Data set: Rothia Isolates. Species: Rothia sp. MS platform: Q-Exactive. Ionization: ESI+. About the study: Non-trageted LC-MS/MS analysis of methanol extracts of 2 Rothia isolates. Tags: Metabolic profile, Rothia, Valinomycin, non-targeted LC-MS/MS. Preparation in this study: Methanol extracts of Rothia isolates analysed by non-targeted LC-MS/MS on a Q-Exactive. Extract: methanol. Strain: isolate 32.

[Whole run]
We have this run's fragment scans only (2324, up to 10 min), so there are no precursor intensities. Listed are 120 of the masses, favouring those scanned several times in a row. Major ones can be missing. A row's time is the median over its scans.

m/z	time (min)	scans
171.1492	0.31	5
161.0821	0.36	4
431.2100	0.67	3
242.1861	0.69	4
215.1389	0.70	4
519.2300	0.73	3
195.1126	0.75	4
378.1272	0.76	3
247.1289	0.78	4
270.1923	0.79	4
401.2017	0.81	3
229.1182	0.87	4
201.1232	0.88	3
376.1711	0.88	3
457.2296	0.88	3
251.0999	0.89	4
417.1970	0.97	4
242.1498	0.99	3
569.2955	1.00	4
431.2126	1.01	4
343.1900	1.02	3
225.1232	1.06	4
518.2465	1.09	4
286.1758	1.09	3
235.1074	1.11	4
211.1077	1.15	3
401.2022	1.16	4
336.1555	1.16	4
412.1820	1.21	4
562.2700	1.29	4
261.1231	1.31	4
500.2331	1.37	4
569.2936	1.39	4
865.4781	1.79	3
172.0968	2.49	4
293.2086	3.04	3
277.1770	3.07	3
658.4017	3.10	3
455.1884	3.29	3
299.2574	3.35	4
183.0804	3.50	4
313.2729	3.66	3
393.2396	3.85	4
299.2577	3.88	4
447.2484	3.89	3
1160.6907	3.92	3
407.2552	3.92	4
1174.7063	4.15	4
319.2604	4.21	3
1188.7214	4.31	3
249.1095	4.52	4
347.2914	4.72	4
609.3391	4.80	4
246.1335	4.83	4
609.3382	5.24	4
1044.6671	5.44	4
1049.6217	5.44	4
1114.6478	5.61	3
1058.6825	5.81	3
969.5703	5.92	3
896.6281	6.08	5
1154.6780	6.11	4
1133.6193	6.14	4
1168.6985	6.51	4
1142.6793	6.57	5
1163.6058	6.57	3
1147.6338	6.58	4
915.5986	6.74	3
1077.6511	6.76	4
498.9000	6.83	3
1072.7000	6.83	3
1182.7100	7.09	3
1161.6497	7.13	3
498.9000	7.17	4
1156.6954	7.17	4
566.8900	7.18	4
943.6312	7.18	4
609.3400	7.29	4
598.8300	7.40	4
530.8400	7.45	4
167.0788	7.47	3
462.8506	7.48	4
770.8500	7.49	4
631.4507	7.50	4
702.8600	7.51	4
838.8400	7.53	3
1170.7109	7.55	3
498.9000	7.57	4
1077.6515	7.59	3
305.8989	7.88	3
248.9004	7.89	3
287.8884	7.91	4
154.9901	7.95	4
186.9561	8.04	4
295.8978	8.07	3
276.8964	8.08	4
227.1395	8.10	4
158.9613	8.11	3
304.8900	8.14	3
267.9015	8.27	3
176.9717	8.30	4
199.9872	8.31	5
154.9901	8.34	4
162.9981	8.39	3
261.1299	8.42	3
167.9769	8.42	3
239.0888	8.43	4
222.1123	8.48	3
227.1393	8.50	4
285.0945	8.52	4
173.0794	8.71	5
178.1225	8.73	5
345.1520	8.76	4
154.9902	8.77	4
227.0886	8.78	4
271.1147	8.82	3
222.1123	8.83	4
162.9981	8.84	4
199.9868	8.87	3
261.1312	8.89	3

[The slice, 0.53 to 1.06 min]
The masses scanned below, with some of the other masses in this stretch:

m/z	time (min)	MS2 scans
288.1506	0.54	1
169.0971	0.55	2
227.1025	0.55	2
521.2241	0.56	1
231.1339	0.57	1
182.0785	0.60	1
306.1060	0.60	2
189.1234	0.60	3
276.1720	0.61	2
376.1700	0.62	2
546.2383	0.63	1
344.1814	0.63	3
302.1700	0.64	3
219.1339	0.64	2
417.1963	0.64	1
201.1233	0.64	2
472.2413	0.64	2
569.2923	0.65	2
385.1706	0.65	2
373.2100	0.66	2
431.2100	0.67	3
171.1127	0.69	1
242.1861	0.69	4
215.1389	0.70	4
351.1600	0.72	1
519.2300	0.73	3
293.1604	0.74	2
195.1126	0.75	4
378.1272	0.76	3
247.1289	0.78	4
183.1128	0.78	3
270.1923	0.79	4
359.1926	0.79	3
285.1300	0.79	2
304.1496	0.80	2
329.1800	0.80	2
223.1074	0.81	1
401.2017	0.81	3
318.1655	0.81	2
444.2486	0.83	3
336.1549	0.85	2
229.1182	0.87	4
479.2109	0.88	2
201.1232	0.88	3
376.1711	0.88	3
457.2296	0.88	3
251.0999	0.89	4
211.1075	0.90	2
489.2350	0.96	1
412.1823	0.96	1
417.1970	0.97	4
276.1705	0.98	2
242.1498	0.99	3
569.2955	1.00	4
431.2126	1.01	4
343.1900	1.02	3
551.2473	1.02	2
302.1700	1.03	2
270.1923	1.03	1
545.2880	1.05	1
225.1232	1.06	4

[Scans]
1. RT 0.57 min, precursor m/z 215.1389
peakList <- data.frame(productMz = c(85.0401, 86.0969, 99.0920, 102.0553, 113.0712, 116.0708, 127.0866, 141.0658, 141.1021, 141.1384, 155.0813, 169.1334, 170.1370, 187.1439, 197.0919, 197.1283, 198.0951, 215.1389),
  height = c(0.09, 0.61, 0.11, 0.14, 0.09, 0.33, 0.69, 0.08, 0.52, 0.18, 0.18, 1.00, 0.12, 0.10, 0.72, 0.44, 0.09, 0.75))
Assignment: C10H19N2O3+; most likely C10H18N2O3 as [M+H]+. No structure assigned. (p = 0.86).
Possible structures for C10H18N2O3 [M+H]+ (probability):
  0.12 CC(C)CC1NC(=O)C(C(C)O)NC1=O
  0.06 3-butan-2-yl-6-(1-hydroxyethyl)piperazine-2,5-dione, CCC(C)C1NC(=O)C(C(C)O)NC1=O (in silico)
  0.82 other
Peak assignments:
  m/z 85.0401 C3H5N2O+
  m/z 86.0969 C5H12N+
  m/z 99.0920 C5H11N2+
  m/z 102.0553 C4H8NO2+
  m/z 113.0712 C5H9N2O+
  m/z 116.0708 C5H10NO2+ loss of C5H9NO
  m/z 127.0866 C6H11N2O+ loss of C4H8O2
  m/z 141.0658 C6H9N2O2+ loss of C4H10O
  m/z 141.1021 C7H13N2O+ loss of C3H6O2
  m/z 141.1384 C8H17N2+ loss of C2H2O3
  m/z 155.0813 C7H11N2O2+ loss of C3H8O
  m/z 169.1334 C9H17N2O+ loss of CH2O2
  m/z 187.1439 C9H19N2O2+ loss of CO
  m/z 197.1283 C10H17N2O2+ loss of H2O
  m/z 215.1389 precursor

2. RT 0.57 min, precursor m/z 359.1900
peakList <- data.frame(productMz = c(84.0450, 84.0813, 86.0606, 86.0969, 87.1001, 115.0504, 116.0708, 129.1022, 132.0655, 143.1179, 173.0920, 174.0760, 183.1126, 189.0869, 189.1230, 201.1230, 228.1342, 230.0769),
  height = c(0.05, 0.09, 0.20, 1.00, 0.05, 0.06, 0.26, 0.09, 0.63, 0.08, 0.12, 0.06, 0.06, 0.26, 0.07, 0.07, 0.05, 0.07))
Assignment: By mass alone: 174.0760 C7H12NO4+, 173.0920 C7H13N2O3+, 143.1179 C7H15N2O+, 132.0655 C5H10NO3+, 129.1022 C6H13N2O+, 116.0708 C5H10NO2+, 115.0504 C4H7N2O2+, 86.0969 C5H12N+, 86.0606 C4H8NO+, 84.0813 C5H10N+, 84.0450 C4H6NO+. Commonly read as 86.0969 (leucine or isoleucine immonium), though other structures fit. No confident formula. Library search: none.

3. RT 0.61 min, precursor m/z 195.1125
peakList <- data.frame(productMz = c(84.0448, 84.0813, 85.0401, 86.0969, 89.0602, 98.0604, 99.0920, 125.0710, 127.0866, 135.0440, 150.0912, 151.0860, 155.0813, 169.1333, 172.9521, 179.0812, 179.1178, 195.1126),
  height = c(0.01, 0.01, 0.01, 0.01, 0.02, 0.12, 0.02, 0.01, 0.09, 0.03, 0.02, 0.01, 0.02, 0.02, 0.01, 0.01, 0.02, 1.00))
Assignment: The ion is C10H15N2O2+. (p = 0.94).
Peak assignments:
  m/z 84.0448 C4H6NO+
  m/z 84.0813 C5H10N+
  m/z 85.0401 C3H5N2O+
  m/z 86.0969 C5H12N+
  m/z 98.0604 C5H8NO+ loss of C5H7NO
  m/z 99.0920 C5H11N2+ loss of C5H4O2
  m/z 125.0710 C6H9N2O+ loss of C4H6O
  m/z 127.0866 C6H11N2O+ loss of C4H4O
  m/z 135.0440 C8H7O2+ loss of C2H8N2
  m/z 150.0912 C9H12NO+ loss of CH3NO
  m/z 151.0860 C8H11N2O+ loss of C2H4O
  m/z 155.0813 C7H11N2O2+ loss of C3H4
  m/z 179.0812 C9H11N2O2+ loss of CH4
  m/z 195.1126 precursor

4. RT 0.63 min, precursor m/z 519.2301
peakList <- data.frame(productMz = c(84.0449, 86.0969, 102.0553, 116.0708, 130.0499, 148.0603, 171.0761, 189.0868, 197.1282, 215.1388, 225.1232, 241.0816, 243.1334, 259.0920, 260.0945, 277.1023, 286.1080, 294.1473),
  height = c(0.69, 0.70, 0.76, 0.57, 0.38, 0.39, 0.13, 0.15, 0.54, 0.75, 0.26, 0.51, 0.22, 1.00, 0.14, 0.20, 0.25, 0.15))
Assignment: C21H35N4O11+; most likely C21H34N4O11 as [M+H]+. No structure assigned. (p = 0.96). Class: Polypeptides.
Possible structures for C21H34N4O11 [M+H]+ (probability):
  0.15 CC(C)CC(NC(=O)C(N)CCC(=O)O)C(=O)NC(CCC(=O)O)C(=O)NC(CCC(=O)O)C(=O)O (in silico)
  0.85 other
Peak assignments:
  m/z 84.0449 C4H6NO+
  m/z 86.0969 C5H12N+
  m/z 102.0553 C4H8NO2+
  m/z 116.0708 C5H10NO2+
  m/z 130.0499 C5H8NO3+
  m/z 148.0603 C5H10NO4+
  m/z 171.0761 C7H11N2O3+
  m/z 189.0868 C7H13N2O4+
  m/z 197.1282 C10H17N2O2+
  m/z 215.1388 C10H19N2O3+
  m/z 225.1232 C11H17N2O3+
  m/z 241.0816 C10H13N2O5+
  m/z 243.1334 C11H19N2O4+
  m/z 259.0920 C10H15N2O6+
  m/z 277.1023 C10H17N2O7+

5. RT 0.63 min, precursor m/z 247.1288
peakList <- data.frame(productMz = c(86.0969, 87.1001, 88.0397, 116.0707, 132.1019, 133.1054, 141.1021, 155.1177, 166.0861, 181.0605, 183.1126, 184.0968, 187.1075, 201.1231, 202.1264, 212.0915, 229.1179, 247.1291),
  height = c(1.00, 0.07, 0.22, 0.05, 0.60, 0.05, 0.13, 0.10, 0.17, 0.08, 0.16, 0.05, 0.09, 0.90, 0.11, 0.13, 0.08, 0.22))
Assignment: The ion is C10H19N2O5+. (p = 1.00). Class: Carboxylic acids and derivatives.
Peak assignments:
  m/z 86.0969 C5H12N+
  m/z 88.0397 C3H6NO2+
  m/z 116.0707 C5H10NO2+
  m/z 132.1019 C6H14NO2+
  m/z 141.1021 C7H13N2O+
  m/z 155.1177 C8H15N2O+ loss of C2H4O4
  m/z 166.0861 C9H12NO2+
  m/z 181.0605 C8H9N2O3+
  m/z 183.1126 C9H15N2O2+ loss of CH2O2 + H2O
  m/z 184.0968 C9H14NO3+ loss of CH5NO2
  m/z 187.1075 C8H15N2O3+ loss of C2H4O2
  m/z 201.1231 C9H17N2O3+ loss of CH2O2
  m/z 212.0915 C10H14NO4+ loss of H2O + NH3
  m/z 229.1179 C10H17N2O4+ loss of H2O
  m/z 247.1291 precursor

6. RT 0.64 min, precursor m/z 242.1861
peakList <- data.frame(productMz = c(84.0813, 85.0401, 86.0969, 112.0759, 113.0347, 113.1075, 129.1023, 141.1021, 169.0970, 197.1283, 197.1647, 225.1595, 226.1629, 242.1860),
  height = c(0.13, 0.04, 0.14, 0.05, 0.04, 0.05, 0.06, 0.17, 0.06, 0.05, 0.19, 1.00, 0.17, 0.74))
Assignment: The ion is C12H24N3O2+. (p = 0.96).
Peak assignments:
  m/z 84.0813 C5H10N+
  m/z 85.0401 C3H5N2O+
  m/z 86.0969 C5H12N+
  m/z 112.0759 C6H10NO+
  m/z 113.0347 C4H5N2O2+
  m/z 113.1075 C6H13N2+
  m/z 129.1023 C6H13N2O+
  m/z 141.1021 C7H13N2O+
  m/z 169.0970 C8H13N2O2+ loss of C4H11N
  m/z 197.1283 C10H17N2O2+ loss of C2H7N
  m/z 197.1647 C11H21N2O+ loss of CH3NO
  m/z 225.1595 C12H21N2O2+ loss of NH3
  m/z 242.1860 precursor

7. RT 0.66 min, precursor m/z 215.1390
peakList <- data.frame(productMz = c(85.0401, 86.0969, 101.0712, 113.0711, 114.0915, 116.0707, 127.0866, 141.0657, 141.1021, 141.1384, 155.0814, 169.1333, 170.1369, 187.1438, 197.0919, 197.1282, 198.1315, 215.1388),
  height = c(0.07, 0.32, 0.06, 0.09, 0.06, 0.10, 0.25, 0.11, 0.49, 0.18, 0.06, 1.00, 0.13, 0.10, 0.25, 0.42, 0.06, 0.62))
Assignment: The ion is C10H19N2O3+. (p = 1.00).
Peak assignments:
  m/z 85.0401 C3H5N2O+
  m/z 86.0969 C5H12N+
  m/z 101.0712 C4H9N2O+
  m/z 113.0711 C5H9N2O+
  m/z 114.0915 C6H12NO+
  m/z 116.0707 C5H10NO2+ loss of C5H9NO
  m/z 127.0866 C6H11N2O+ loss of C4H8O2
  m/z 141.0657 C6H9N2O2+ loss of C4H10O
  m/z 141.1021 C7H13N2O+ loss of C3H6O2
  m/z 141.1384 C8H17N2+ loss of C2H2O3
  m/z 155.0814 C7H11N2O2+ loss of C3H8O
  m/z 169.1333 C9H17N2O+ loss of CH2O2
  m/z 187.1438 C9H19N2O2+ loss of CO
  m/z 197.1282 C10H17N2O2+ loss of H2O
  m/z 215.1388 precursor

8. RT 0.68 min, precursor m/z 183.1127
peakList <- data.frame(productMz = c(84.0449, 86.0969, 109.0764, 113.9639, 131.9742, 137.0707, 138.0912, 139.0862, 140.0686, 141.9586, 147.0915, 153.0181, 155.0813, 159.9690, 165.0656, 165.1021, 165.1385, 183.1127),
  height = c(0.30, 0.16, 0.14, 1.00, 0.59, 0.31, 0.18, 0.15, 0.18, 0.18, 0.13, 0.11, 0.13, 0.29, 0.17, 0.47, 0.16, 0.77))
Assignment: Ion formula probably C9H15N2O2+.

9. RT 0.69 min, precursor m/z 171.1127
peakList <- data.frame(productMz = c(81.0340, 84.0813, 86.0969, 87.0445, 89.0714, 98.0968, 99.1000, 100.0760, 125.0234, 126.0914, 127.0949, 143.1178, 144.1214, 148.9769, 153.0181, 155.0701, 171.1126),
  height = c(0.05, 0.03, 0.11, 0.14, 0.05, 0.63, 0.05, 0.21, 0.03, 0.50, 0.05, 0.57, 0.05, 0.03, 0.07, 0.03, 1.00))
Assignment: The ion is C8H15N2O2+. (p = 1.00). Class: Carboxylic acids and derivatives.
Peak assignments:
  m/z 81.0340 C5H5O+ loss of C3H10N2O
  m/z 84.0813 C5H10N+ loss of C3H5NO2
  m/z 86.0969 C5H12N+ loss of C3H3NO2
  m/z 87.0445 C4H7O2+ loss of C4H8N2
  m/z 89.0714 C3H9N2O+ loss of C5H6O
  m/z 98.0968 C6H12N+ loss of C2H3NO2
  m/z 100.0760 C5H10NO+ loss of C3H5NO
  m/z 126.0914 C7H12NO+ loss of CH3NO
  m/z 143.1178 C7H15N2O+ loss of CO
  m/z 171.1126 precursor

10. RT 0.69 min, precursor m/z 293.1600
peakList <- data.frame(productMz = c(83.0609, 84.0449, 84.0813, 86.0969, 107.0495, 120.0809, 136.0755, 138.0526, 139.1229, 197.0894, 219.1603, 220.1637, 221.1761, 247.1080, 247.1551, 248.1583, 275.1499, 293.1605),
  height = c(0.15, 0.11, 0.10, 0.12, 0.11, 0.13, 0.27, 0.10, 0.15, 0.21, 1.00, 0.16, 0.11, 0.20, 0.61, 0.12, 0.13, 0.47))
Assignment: Ion formula probably C14H21N4O3+. A better scan would help confirm this. (p = 0.53).
Peak assignments:
  m/z 83.0609 C4H7N2+
  m/z 84.0449 C4H6NO+
  m/z 84.0813 C5H10N+
  m/z 86.0969 C5H12N+
  m/z 107.0495 C7H7O+
  m/z 120.0809 C8H10N+
  m/z 136.0755 C8H10NO+
  m/z 139.1229 C8H15N2+
  m/z 219.1603 C12H19N4+ loss of C2H2O3
  m/z 221.1761 C12H21N4+ loss of C2O3
  m/z 247.1080 C13H15N2O3+ loss of CH6N2
  m/z 247.1551 C13H19N4O+ loss of CH2O2
  m/z 275.1499 C14H19N4O2+ loss of H2O
  m/z 293.1605 precursor

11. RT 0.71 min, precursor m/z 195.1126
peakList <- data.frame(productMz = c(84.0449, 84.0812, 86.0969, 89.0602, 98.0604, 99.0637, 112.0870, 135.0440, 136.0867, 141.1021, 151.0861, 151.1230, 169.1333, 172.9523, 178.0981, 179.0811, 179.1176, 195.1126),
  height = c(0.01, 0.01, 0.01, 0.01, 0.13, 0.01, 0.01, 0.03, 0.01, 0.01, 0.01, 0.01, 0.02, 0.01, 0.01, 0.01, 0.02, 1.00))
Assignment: The ion is C10H15N2O2+. (p = 0.93).
Peak assignments:
  m/z 84.0449 C4H6NO+
  m/z 84.0812 C5H10N+
  m/z 86.0969 C5H12N+
  m/z 98.0604 C5H8NO+ loss of C5H7NO
  m/z 135.0440 C8H7O2+ loss of C2H8N2
  m/z 141.1021 C7H13N2O+ loss of C3H2O
  m/z 151.0861 C8H11N2O+ loss of C2H4O
  m/z 151.1230 C9H15N2+ loss of CO2
  m/z 179.0811 C9H11N2O2+ loss of CH4
  m/z 195.1126 precursor

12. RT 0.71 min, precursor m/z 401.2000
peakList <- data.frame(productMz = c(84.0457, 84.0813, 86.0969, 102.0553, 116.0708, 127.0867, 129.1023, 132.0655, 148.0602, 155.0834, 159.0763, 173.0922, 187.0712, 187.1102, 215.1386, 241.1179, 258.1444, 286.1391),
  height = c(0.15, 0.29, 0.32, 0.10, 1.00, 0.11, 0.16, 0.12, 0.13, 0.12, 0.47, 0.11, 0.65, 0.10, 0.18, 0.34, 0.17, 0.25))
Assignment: By mass alone: 173.0922 C7H13N2O3+, 159.0763 C6H11N2O3+, 132.0655 C5H10NO3+, 129.1023 C6H13N2O+, 127.0867 C6H11N2O+, 116.0708 C5H10NO2+, 102.0553 C4H8NO2+, 86.0969 C5H12N+, 84.0813 C5H10N+. Commonly read as 86.0969 (leucine or isoleucine immonium), 84.0813 (lysine or pipecolate immonium), though other structures fit. No confident formula. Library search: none.

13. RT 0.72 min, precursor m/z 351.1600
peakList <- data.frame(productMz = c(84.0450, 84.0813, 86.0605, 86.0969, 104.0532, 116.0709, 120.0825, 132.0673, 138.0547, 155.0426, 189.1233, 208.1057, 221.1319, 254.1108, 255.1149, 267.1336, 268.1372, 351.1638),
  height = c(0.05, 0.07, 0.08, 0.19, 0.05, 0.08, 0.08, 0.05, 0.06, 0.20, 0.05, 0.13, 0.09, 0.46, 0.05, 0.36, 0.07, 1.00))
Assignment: By mass alone: 138.0547 C7H8NO2+, 116.0709 C5H10NO2+, 86.0969 C5H12N+, 86.0605 C4H8NO+, 84.0813 C5H10N+. Commonly read as 86.0969 (leucine or isoleucine immonium), though other structures fit. No confident formula. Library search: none.

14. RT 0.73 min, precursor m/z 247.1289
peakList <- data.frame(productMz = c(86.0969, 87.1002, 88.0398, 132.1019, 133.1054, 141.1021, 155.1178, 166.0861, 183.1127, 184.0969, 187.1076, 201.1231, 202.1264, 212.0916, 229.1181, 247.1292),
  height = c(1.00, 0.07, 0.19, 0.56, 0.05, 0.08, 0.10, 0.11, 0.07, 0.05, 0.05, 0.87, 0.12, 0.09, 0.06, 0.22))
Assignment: The ion is C10H19N2O5+. (p = 1.00).
Peak assignments:
  m/z 86.0969 C5H12N+
  m/z 88.0398 C3H6NO2+
  m/z 132.1019 C6H14NO2+
  m/z 141.1021 C7H13N2O+
  m/z 155.1178 C8H15N2O+ loss of C2H4O4
  m/z 166.0861 C9H12NO2+
  m/z 183.1127 C9H15N2O2+ loss of CH2O2 + H2O
  m/z 184.0969 C9H14NO3+ loss of CH5NO2
  m/z 187.1076 C8H15N2O3+ loss of C2H4O2
  m/z 201.1231 C9H17N2O3+ loss of CH2O2
  m/z 212.0916 C10H14NO4+ loss of H2O + NH3
  m/z 229.1181 C10H17N2O4+ loss of H2O
  m/z 247.1292 precursor

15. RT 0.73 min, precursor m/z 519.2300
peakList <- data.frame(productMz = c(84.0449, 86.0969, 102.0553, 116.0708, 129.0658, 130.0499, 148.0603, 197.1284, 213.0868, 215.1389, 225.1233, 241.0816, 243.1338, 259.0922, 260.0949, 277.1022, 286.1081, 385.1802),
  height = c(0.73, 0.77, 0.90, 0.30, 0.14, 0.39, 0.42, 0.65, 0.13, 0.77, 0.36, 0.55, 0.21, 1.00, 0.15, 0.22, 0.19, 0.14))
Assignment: C21H35N4O11+; most likely C21H34N4O11 as [M+H]+. No structure assigned. (p = 0.97). Class: Polypeptides.
Possible structures for C21H34N4O11 [M+H]+ (probability):
  0.15 CC(C)CC(NC(=O)C(N)CCC(=O)O)C(=O)NC(CCC(=O)O)C(=O)NC(CCC(=O)O)C(=O)O (in silico)
  0.85 other
Peak assignments:
  m/z 84.0449 C4H6NO+
  m/z 86.0969 C5H12N+
  m/z 102.0553 C4H8NO2+
  m/z 116.0708 C5H10NO2+
  m/z 129.0658 C5H9N2O2+
  m/z 130.0499 C5H8NO3+
  m/z 148.0603 C5H10NO4+
  m/z 197.1284 C10H17N2O2+
  m/z 213.0868 C9H13N2O4+
  m/z 215.1389 C10H19N2O3+
  m/z 225.1233 C11H17N2O3+
  m/z 241.0816 C10H13N2O5+
  m/z 243.1338 C11H19N2O4+
  m/z 259.0922 C10H15N2O6+
  m/z 277.1022 C10H17N2O7+
  m/z 385.1802 C14H29N2O10+

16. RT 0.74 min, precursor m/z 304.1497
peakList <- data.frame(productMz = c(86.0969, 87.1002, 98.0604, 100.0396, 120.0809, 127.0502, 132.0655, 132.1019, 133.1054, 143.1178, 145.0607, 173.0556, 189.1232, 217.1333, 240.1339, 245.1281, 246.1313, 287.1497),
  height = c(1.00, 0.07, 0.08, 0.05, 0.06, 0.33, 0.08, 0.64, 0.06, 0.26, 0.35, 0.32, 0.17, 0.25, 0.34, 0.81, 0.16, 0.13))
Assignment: C12H22N3O6+; most likely C12H21N3O6 as [M+H]+. No structure assigned. (p = 0.96). Class: Polypeptides.
Possible structures for C12H21N3O6 [M+H]+ (probability):
  0.16 Asp-Gly-Leu, CC(C)CC(NC(=O)CNC(=O)C(N)CC(=O)O)C(=O)O
  0.09 Asp-Gly-Ile, CCC(C)C(NC(=O)CNC(=O)C(N)CC(=O)O)C(=O)O
  0.75 other
Peak assignments:
  m/z 86.0969 C5H12N+
  m/z 98.0604 C5H8NO+
  m/z 100.0396 C4H6NO2+
  m/z 120.0809 C8H10N+
  m/z 127.0502 C5H7N2O2+
  m/z 132.0655 C5H10NO3+
  m/z 132.1019 C6H14NO2+
  m/z 143.1178 C7H15N2O+
  m/z 145.0607 C5H9N2O3+
  m/z 173.0556 C6H9N2O4+
  m/z 189.1232 C8H17N2O3+
  m/z 240.1339 C11H18N3O3+ loss of CH2O2 + H2O

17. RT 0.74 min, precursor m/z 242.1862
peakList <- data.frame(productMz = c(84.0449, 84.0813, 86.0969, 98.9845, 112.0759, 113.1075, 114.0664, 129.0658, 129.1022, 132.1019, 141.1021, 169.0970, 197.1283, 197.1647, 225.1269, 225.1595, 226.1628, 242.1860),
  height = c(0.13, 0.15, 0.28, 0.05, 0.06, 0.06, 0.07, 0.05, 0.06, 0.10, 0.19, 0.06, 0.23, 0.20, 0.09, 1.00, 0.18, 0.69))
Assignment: C12H24N3O2+; most likely C12H23N3O2 as [M+H]+. No structure assigned. (p = 0.72).
Possible structures for C12H23N3O2 [M+H]+ (probability):
  0.40 3-(4-aminobutyl)-6-(2-methylpropyl)piperazine-2,5-dione, CC(C)CC1NC(=O)C(CCCCN)NC1=O
  0.10 3-(4-aminobutyl)-6-[(2S)-butan-2-yl]piperazine-2,5-dione, CCC(C)C1NC(=O)C(CCCCN)NC1=O (in silico)
  0.50 other
Peak assignments:
  m/z 84.0449 C4H6NO+
  m/z 84.0813 C5H10N+
  m/z 86.0969 C5H12N+
  m/z 112.0759 C6H10NO+
  m/z 113.1075 C6H13N2+
  m/z 114.0664 C4H8N3O+
  m/z 129.0658 C5H9N2O2+
  m/z 129.1022 C6H13N2O+
  m/z 132.1019 C6H14NO2+
  m/z 141.1021 C7H13N2O+
  m/z 169.0970 C8H13N2O2+ loss of C4H11N
  m/z 197.1283 C10H17N2O2+ loss of C2H7N
  m/z 197.1647 C11H21N2O+ loss of CH3NO
  m/z 225.1595 C12H21N2O2+ loss of NH3
  m/z 242.1860 precursor

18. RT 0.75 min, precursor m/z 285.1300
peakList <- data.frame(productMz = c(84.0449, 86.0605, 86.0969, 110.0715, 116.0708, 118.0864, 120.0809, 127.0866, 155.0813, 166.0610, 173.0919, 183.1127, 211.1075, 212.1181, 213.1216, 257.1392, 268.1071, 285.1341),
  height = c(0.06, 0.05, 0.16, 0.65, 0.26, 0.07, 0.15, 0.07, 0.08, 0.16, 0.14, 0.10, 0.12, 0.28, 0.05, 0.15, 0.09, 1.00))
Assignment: By mass alone: 118.0864 C5H12NO2+, 116.0708 C5H10NO2+, 110.0715 C5H8N3+, 86.0605 C4H8NO+, 84.0449 C4H6NO+. Commonly read as 110.0715 (histidine immonium), though other structures fit. No confident formula. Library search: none.

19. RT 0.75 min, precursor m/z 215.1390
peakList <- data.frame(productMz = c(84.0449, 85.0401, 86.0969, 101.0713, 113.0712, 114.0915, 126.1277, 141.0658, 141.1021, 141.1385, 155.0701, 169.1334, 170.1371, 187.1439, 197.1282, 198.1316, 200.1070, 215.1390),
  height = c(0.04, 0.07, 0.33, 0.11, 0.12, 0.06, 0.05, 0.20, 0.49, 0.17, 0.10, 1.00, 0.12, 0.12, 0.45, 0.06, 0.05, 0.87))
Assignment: The ion is C10H19N2O3+. (p = 1.00).
Peak assignments:
  m/z 84.0449 C4H6NO+
  m/z 85.0401 C3H5N2O+
  m/z 86.0969 C5H12N+
  m/z 101.0713 C4H9N2O+
  m/z 113.0712 C5H9N2O+
  m/z 114.0915 C6H12NO+
  m/z 126.1277 C8H16N+ loss of C2H3NO3
  m/z 141.0658 C6H9N2O2+ loss of C4H10O
  m/z 141.1021 C7H13N2O+ loss of C3H6O2
  m/z 141.1385 C8H17N2+ loss of C2H2O3
  m/z 155.0701 C8H11O3+ loss of C2H8N2
  m/z 169.1334 C9H17N2O+ loss of CH2O2
  m/z 187.1439 C9H19N2O2+ loss of CO
  m/z 197.1282 C10H17N2O2+ loss of H2O
  m/z 215.1390 precursor

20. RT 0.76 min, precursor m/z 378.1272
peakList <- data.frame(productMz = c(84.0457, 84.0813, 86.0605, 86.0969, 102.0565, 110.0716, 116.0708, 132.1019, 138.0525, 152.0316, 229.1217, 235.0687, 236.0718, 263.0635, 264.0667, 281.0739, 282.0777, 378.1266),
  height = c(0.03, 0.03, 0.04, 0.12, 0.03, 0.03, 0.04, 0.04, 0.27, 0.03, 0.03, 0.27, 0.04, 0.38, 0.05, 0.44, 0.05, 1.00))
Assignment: C15H21N3NaO7+; most likely C15H21N3O7 as [M+Na]+. No structure assigned. (p = 0.92).
Possible structures for C15H21N3O7 [M+Na]+ (probability):
  0.20 O=C(O)CCC(NC(=O)C1CCC(=O)N1)C(=O)N1CCCC1C(=O)O (in silico)
  0.80 other
Peak assignments:
  m/z 84.0813 C5H10N+
  m/z 86.0605 C4H8NO+
  m/z 86.0969 C5H12N+
  m/z 110.0716 C5H8N3+
  m/z 116.0708 C5H10NO2+
  m/z 132.1019 C6H14NO2+
  m/z 138.0525 C5H9NNaO2+
  m/z 152.0316 C5H7NNaO3+
  m/z 235.0687 C9H12N2NaO4+
  m/z 263.0635 C10H12N2NaO5+
  m/z 281.0739 C10H14N2NaO6+ loss of C5H7NO
  m/z 378.1266 precursor

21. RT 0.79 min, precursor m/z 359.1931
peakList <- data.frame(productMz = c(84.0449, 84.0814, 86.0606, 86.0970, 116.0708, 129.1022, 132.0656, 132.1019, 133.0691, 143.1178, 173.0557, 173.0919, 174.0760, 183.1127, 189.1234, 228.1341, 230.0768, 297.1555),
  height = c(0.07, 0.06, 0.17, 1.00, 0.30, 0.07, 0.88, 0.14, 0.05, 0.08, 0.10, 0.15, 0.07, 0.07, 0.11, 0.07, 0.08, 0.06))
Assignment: C15H27N4O6+; most likely C15H26N4O6 as [M+H]+. No structure assigned. (p = 1.00). Class: Carboxylic acids and derivatives.
Peak assignments:
  m/z 84.0449 C4H6NO+
  m/z 84.0814 C5H10N+
  m/z 86.0606 C4H8NO+
  m/z 86.0970 C5H12N+
  m/z 116.0708 C5H10NO2+
  m/z 129.1022 C6H13N2O+
  m/z 132.0656 C5H10NO3+
  m/z 132.1019 C6H14NO2+
  m/z 143.1178 C7H15N2O+
  m/z 173.0557 C6H9N2O4+
  m/z 173.0919 C7H13N2O3+
  m/z 174.0760 C7H12NO4+
  m/z 183.1127 C9H15N2O2+
  m/z 189.1234 C8H17N2O3+
  m/z 228.1341 C10H18N3O3+
  m/z 230.0768 C8H12N3O5+
  m/z 297.1555 C13H21N4O4+ loss of C2H6O2

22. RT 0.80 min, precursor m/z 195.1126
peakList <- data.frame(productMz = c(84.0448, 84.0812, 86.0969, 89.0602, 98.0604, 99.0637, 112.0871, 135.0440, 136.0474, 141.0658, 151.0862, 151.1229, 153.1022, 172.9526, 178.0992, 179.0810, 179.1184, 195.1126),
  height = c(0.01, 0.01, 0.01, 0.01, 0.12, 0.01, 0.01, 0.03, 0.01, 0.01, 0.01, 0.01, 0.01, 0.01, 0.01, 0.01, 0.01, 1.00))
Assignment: The ion is C10H15N2O2+. (p = 0.96).
Peak assignments:
  m/z 84.0448 C4H6NO+
  m/z 84.0812 C5H10N+
  m/z 86.0969 C5H12N+
  m/z 98.0604 C5H8NO+ loss of C5H7NO
  m/z 135.0440 C8H7O2+ loss of C2H8N2
  m/z 141.0658 C6H9N2O2+ loss of C4H6
  m/z 151.0862 C8H11N2O+ loss of C2H4O
  m/z 151.1229 C9H15N2+ loss of CO2
  m/z 153.1022 C8H13N2O+ loss of C2H2O
  m/z 179.0810 C9H11N2O2+ loss of CH4
  m/z 195.1126 precursor

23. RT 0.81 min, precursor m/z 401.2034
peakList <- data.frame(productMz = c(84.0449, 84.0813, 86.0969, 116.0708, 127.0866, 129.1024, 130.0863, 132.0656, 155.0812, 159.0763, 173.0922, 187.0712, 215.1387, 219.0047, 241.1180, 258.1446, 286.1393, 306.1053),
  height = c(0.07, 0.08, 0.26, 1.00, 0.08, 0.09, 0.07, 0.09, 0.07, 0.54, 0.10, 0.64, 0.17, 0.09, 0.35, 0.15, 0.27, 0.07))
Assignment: C17H29N4O7+; most likely C17H28N4O7 as [M+H]+. No structure assigned. (p = 0.93). Class: Carboxylic acids and derivatives.
Peak assignments:
  m/z 84.0449 C4H6NO+
  m/z 84.0813 C5H10N+
  m/z 86.0969 C5H12N+
  m/z 116.0708 C5H10NO2+
  m/z 127.0866 C6H11N2O+
  m/z 129.1024 C6H13N2O+
  m/z 130.0863 C6H12NO2+
  m/z 132.0656 C5H10NO3+
  m/z 155.0812 C7H11N2O2+
  m/z 159.0763 C6H11N2O3+
  m/z 173.0922 C7H13N2O3+
  m/z 187.0712 C7H11N2O4+
  m/z 215.1387 C10H19N2O3+
  m/z 241.1180 C11H17N2O4+
  m/z 258.1446 C11H20N3O4+
  m/z 286.1393 C12H20N3O5+

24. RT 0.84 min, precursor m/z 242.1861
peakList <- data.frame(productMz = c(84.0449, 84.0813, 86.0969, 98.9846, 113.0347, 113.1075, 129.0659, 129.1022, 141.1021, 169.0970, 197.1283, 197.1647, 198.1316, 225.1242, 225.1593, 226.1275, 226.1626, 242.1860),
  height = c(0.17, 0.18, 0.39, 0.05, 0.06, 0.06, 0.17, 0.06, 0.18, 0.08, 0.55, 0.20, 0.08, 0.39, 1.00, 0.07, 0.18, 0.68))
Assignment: The ion is C12H24N3O2+. (p = 0.94). Class: Carboximidic acids and derivatives.
Possible structures for C12H23N3O2 [M+H]+ (probability):
  0.24 3-(4-aminobutyl)-6-(2-methylpropyl)piperazine-2,5-dione, CC(C)CC1NC(=O)C(CCCCN)NC1=O
  0.04 3-(4-aminobutyl)-6-[(2S)-butan-2-yl]piperazine-2,5-dione, CCC(C)C1NC(=O)C(CCCCN)NC1=O (in silico)
  0.72 other
Peak assignments:
  m/z 84.0449 C4H6NO+
  m/z 84.0813 C5H10N+
  m/z 86.0969 C5H12N+
  m/z 113.0347 C4H5N2O2+
  m/z 113.1075 C6H13N2+
  m/z 129.0659 C5H9N2O2+
  m/z 129.1022 C6H13N2O+
  m/z 141.1021 C7H13N2O+
  m/z 169.0970 C8H13N2O2+ loss of C4H11N
  m/z 197.1283 C10H17N2O2+ loss of C2H7N
  m/z 197.1647 C11H21N2O+ loss of CH3NO
  m/z 225.1593 C12H21N2O2+ loss of NH3
  m/z 242.1860 precursor

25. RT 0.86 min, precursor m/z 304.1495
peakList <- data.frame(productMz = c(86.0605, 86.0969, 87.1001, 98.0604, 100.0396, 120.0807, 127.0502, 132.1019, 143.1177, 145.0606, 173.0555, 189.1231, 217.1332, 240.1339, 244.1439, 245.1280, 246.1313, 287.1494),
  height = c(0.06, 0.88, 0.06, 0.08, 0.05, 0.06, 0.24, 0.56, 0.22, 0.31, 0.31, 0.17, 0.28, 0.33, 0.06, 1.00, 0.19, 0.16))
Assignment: C12H22N3O6+; most likely C12H21N3O6 as [M+H]+. No structure assigned. (p = 0.96). Class: Polypeptides.
Possible structures for C12H21N3O6 [M+H]+ (probability):
  0.16 Asp-Gly-Leu, CC(C)CC(NC(=O)CNC(=O)C(N)CC(=O)O)C(=O)O
  0.09 Asp-Gly-Ile, CCC(C)C(NC(=O)CNC(=O)C(N)CC(=O)O)C(=O)O
  0.75 other
Peak assignments:
  m/z 86.0605 C4H8NO+
  m/z 86.0969 C5H12N+
  m/z 98.0604 C5H8NO+
  m/z 100.0396 C4H6NO2+
  m/z 120.0807 C8H10N+
  m/z 127.0502 C5H7N2O2+
  m/z 132.1019 C6H14NO2+
  m/z 143.1177 C7H15N2O+
  m/z 145.0606 C5H9N2O3+
  m/z 173.0555 C6H9N2O4+
  m/z 189.1231 C8H17N2O3+
  m/z 240.1339 C11H18N3O3+ loss of CH2O2 + H2O

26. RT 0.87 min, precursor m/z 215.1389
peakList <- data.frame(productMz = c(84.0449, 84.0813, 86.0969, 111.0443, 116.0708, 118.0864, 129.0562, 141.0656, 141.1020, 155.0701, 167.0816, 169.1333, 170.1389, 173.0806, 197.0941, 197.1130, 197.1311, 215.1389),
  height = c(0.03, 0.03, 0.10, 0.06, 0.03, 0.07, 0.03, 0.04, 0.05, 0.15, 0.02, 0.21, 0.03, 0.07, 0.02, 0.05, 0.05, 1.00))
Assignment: The ion is C10H19N2O3+. (p = 0.99).
Peak assignments:
  m/z 84.0449 C4H6NO+
  m/z 84.0813 C5H10N+
  m/z 86.0969 C5H12N+
  m/z 111.0443 C6H7O2+
  m/z 116.0708 C5H10NO2+ loss of C5H9NO
  m/z 118.0864 C5H12NO2+ loss of C5H7NO
  m/z 141.0656 C6H9N2O2+ loss of C4H10O
  m/z 141.1020 C7H13N2O+ loss of C3H6O2
  m/z 155.0701 C8H11O3+ loss of C2H8N2
  m/z 167.0816 C8H11N2O2+
  m/z 169.1333 C9H17N2O+ loss of CH2O2
  m/z 215.1389 precursor

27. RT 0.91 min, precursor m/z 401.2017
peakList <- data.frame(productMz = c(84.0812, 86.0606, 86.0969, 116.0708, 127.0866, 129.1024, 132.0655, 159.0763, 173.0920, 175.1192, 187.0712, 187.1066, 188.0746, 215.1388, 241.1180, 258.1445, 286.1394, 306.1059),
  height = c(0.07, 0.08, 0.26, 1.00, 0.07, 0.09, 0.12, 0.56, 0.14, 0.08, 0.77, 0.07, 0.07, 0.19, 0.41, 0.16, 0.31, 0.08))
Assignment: C17H29N4O7+; most likely C17H28N4O7 as [M+H]+. No structure assigned. (p = 0.93). Class: Carboxylic acids and derivatives.
Peak assignments:
  m/z 84.0812 C5H10N+
  m/z 86.0606 C4H8NO+
  m/z 86.0969 C5H12N+
  m/z 116.0708 C5H10NO2+
  m/z 127.0866 C6H11N2O+
  m/z 129.1024 C6H13N2O+
  m/z 132.0655 C5H10NO3+
  m/z 159.0763 C6H11N2O3+
  m/z 173.0920 C7H13N2O3+
  m/z 175.1192 C6H15N4O2+
  m/z 187.0712 C7H11N2O4+
  m/z 215.1388 C10H19N2O3+
  m/z 241.1180 C11H17N2O4+
  m/z 258.1445 C11H20N3O4+
  m/z 286.1394 C12H20N3O5+

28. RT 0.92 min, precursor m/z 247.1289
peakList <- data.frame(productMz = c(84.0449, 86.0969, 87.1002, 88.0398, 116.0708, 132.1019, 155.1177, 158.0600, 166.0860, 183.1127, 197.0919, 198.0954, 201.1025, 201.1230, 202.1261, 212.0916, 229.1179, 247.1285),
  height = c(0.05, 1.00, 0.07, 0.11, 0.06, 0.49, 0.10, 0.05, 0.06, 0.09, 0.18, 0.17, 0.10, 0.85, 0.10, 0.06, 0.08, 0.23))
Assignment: The ion is C10H19N2O5+. (p = 1.00).
Peak assignments:
  m/z 84.0449 C4H6NO+
  m/z 86.0969 C5H12N+
  m/z 88.0398 C3H6NO2+
  m/z 116.0708 C5H10NO2+
  m/z 132.1019 C6H14NO2+
  m/z 155.1177 C8H15N2O+ loss of C2H4O4
  m/z 158.0600 C10H8NO+
  m/z 166.0860 C9H12NO2+
  m/z 183.1127 C9H15N2O2+ loss of CH2O2 + H2O
  m/z 197.0919 C9H13N2O3+
  m/z 201.1230 C9H17N2O3+ loss of CH2O2
  m/z 212.0916 C10H14NO4+ loss of H2O + NH3
  m/z 229.1179 C10H17N2O4+ loss of H2O
  m/z 247.1285 precursor

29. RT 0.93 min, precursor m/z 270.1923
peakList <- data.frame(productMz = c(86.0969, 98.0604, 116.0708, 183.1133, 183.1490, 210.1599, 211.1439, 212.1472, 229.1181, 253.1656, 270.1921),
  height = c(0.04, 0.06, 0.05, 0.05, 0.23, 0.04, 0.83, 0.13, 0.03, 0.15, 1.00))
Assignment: Tentatively cyclo(L-Leu-Arg), CC(C)CC1NC(=O)C(CCCNC(=N)N)NC1=O or a related isomer (C12H23N5O2, [M+H]+). (p = 0.50). Class: Carboxylic acids and derivatives.
Possible structures for C12H23N5O2 [M+H]+ (probability):
  0.42 cyclo(L-Leu-Arg), CC(C)CC1NC(=O)C(CCCNC(=N)N)NC1=O
  0.08 CCC(C)C1NC(=O)C(CCCNC(=N)N)NC1=O (in silico)
  0.50 other
Peak assignments:
  m/z 86.0969 C5H12N+
  m/z 98.0604 C5H8NO+
  m/z 116.0708 C5H10NO2+
  m/z 183.1133 C9H15N2O2+ loss of C3H9N3
  m/z 183.1490 C10H19N2O+ loss of C2H5N3O
  m/z 210.1599 C11H20N3O+ loss of CH4N2O
  m/z 211.1439 C11H19N2O2+ loss of CH5N3
  m/z 253.1656 C12H21N4O2+ loss of NH3
  m/z 270.1921 precursor

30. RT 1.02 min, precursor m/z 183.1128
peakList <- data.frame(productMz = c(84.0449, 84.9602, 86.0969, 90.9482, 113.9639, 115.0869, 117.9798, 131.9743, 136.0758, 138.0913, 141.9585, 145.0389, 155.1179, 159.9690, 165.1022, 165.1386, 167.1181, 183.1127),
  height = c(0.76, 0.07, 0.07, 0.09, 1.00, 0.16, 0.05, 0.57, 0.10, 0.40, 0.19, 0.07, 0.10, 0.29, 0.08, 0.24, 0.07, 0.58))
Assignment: Ion formula probably C9H15N2O2+. May be an in-source fragment. Some main peaks are unassigned, so the spectrum may be mixed.

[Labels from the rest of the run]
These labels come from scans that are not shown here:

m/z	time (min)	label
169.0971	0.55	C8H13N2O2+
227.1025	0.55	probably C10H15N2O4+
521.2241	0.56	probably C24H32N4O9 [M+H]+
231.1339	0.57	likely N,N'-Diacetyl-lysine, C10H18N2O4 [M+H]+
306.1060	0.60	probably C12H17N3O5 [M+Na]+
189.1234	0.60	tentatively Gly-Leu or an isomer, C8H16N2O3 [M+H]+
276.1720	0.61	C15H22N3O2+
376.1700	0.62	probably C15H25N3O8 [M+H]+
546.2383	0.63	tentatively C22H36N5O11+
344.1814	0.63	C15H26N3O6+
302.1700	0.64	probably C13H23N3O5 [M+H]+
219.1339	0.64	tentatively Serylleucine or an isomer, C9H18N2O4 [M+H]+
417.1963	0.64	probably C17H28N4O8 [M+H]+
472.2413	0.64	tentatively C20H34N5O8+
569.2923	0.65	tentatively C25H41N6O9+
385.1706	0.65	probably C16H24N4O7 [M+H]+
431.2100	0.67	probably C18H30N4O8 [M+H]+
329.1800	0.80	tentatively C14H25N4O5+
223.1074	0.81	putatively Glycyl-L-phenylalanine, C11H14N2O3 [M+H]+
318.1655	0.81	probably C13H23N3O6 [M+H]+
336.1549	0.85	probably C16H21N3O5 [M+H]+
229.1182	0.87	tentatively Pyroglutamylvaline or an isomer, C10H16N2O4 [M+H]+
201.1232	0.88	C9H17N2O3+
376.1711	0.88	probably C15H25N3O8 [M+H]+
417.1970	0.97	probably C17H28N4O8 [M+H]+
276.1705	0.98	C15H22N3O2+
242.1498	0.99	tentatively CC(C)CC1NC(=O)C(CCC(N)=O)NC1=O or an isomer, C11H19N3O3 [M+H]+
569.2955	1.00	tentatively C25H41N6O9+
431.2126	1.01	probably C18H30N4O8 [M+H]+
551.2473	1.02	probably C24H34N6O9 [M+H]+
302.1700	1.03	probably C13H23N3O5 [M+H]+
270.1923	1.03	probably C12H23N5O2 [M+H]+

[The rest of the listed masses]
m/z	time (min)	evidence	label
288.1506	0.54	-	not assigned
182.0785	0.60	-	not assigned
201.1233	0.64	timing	probably [M+H-H2O]+ of the molecule that gives 219.1339 (tentatively Serylleucine or an isomer)
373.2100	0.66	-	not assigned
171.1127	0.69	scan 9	C8H15N2O2+
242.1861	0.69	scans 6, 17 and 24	probably C12H23N3O2 [M+H]+
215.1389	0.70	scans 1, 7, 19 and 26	probably C10H18N2O3 [M+H]+
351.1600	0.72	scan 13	not assigned
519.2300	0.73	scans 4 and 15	probably C21H34N4O11 [M+H]+
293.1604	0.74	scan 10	tentatively C14H21N4O3+
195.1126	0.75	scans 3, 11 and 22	C10H15N2O2+
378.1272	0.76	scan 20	probably C15H21N3O7 [M+Na]+
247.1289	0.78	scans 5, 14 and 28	C10H19N2O5+
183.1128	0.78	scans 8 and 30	tentatively C9H15N2O2+
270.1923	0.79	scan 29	tentatively cyclo(L-Leu-Arg) or an isomer, C12H23N5O2 [M+H]+
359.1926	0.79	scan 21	probably C15H26N4O6 [M+H]+
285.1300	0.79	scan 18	not assigned
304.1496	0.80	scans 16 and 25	probably C12H21N3O6 [M+H]+
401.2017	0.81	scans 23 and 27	probably C17H28N4O7 [M+H]+
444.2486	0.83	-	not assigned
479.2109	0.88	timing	probably [2M+Na]+ of the molecule that gives 229.1182 (tentatively Pyroglutamylvaline or an isomer)
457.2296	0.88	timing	probably [2M+H]+ of the molecule that gives 229.1182 (tentatively Pyroglutamylvaline or an isomer)
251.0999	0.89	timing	probably [M+Na]+ of the molecule that gives 229.1182 (tentatively Pyroglutamylvaline or an isomer)
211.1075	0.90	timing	probably [M+H-H2O]+ of the molecule that gives 229.1182 (tentatively Pyroglutamylvaline or an isomer)
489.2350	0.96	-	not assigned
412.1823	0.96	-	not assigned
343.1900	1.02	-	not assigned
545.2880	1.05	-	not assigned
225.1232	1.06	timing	probably [M+H-NH3]+ of the molecule that gives 242.1498 (tentatively CC(C)CC1NC(=O)C(CCC(N)=O)NC1=O or an isomer)

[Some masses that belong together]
- At 0.64 min, 2 masses probably come from one molecule, tentatively Serylleucine or an isomer (C9H18N2O4): 219.1339 [M+H]+ and 201.1233 [M+H-H2O]+.
- At 0.87 min, 5 masses probably come from one molecule, tentatively Pyroglutamylvaline or an isomer (C10H16N2O4): 229.1182 [M+H]+, 251.0999 [M+Na]+, 211.1075 [M+H-H2O]+, 457.2296 [2M+H]+ and 479.2109 [2M+Na]+.
- At 0.99 min, 2 masses probably come from one molecule, tentatively CC(C)CC1NC(=O)C(CCC(N)=O)NC1=O or an isomer (C11H19N3O3): 242.1498 [M+H]+ and 225.1232 [M+H-NH3]+.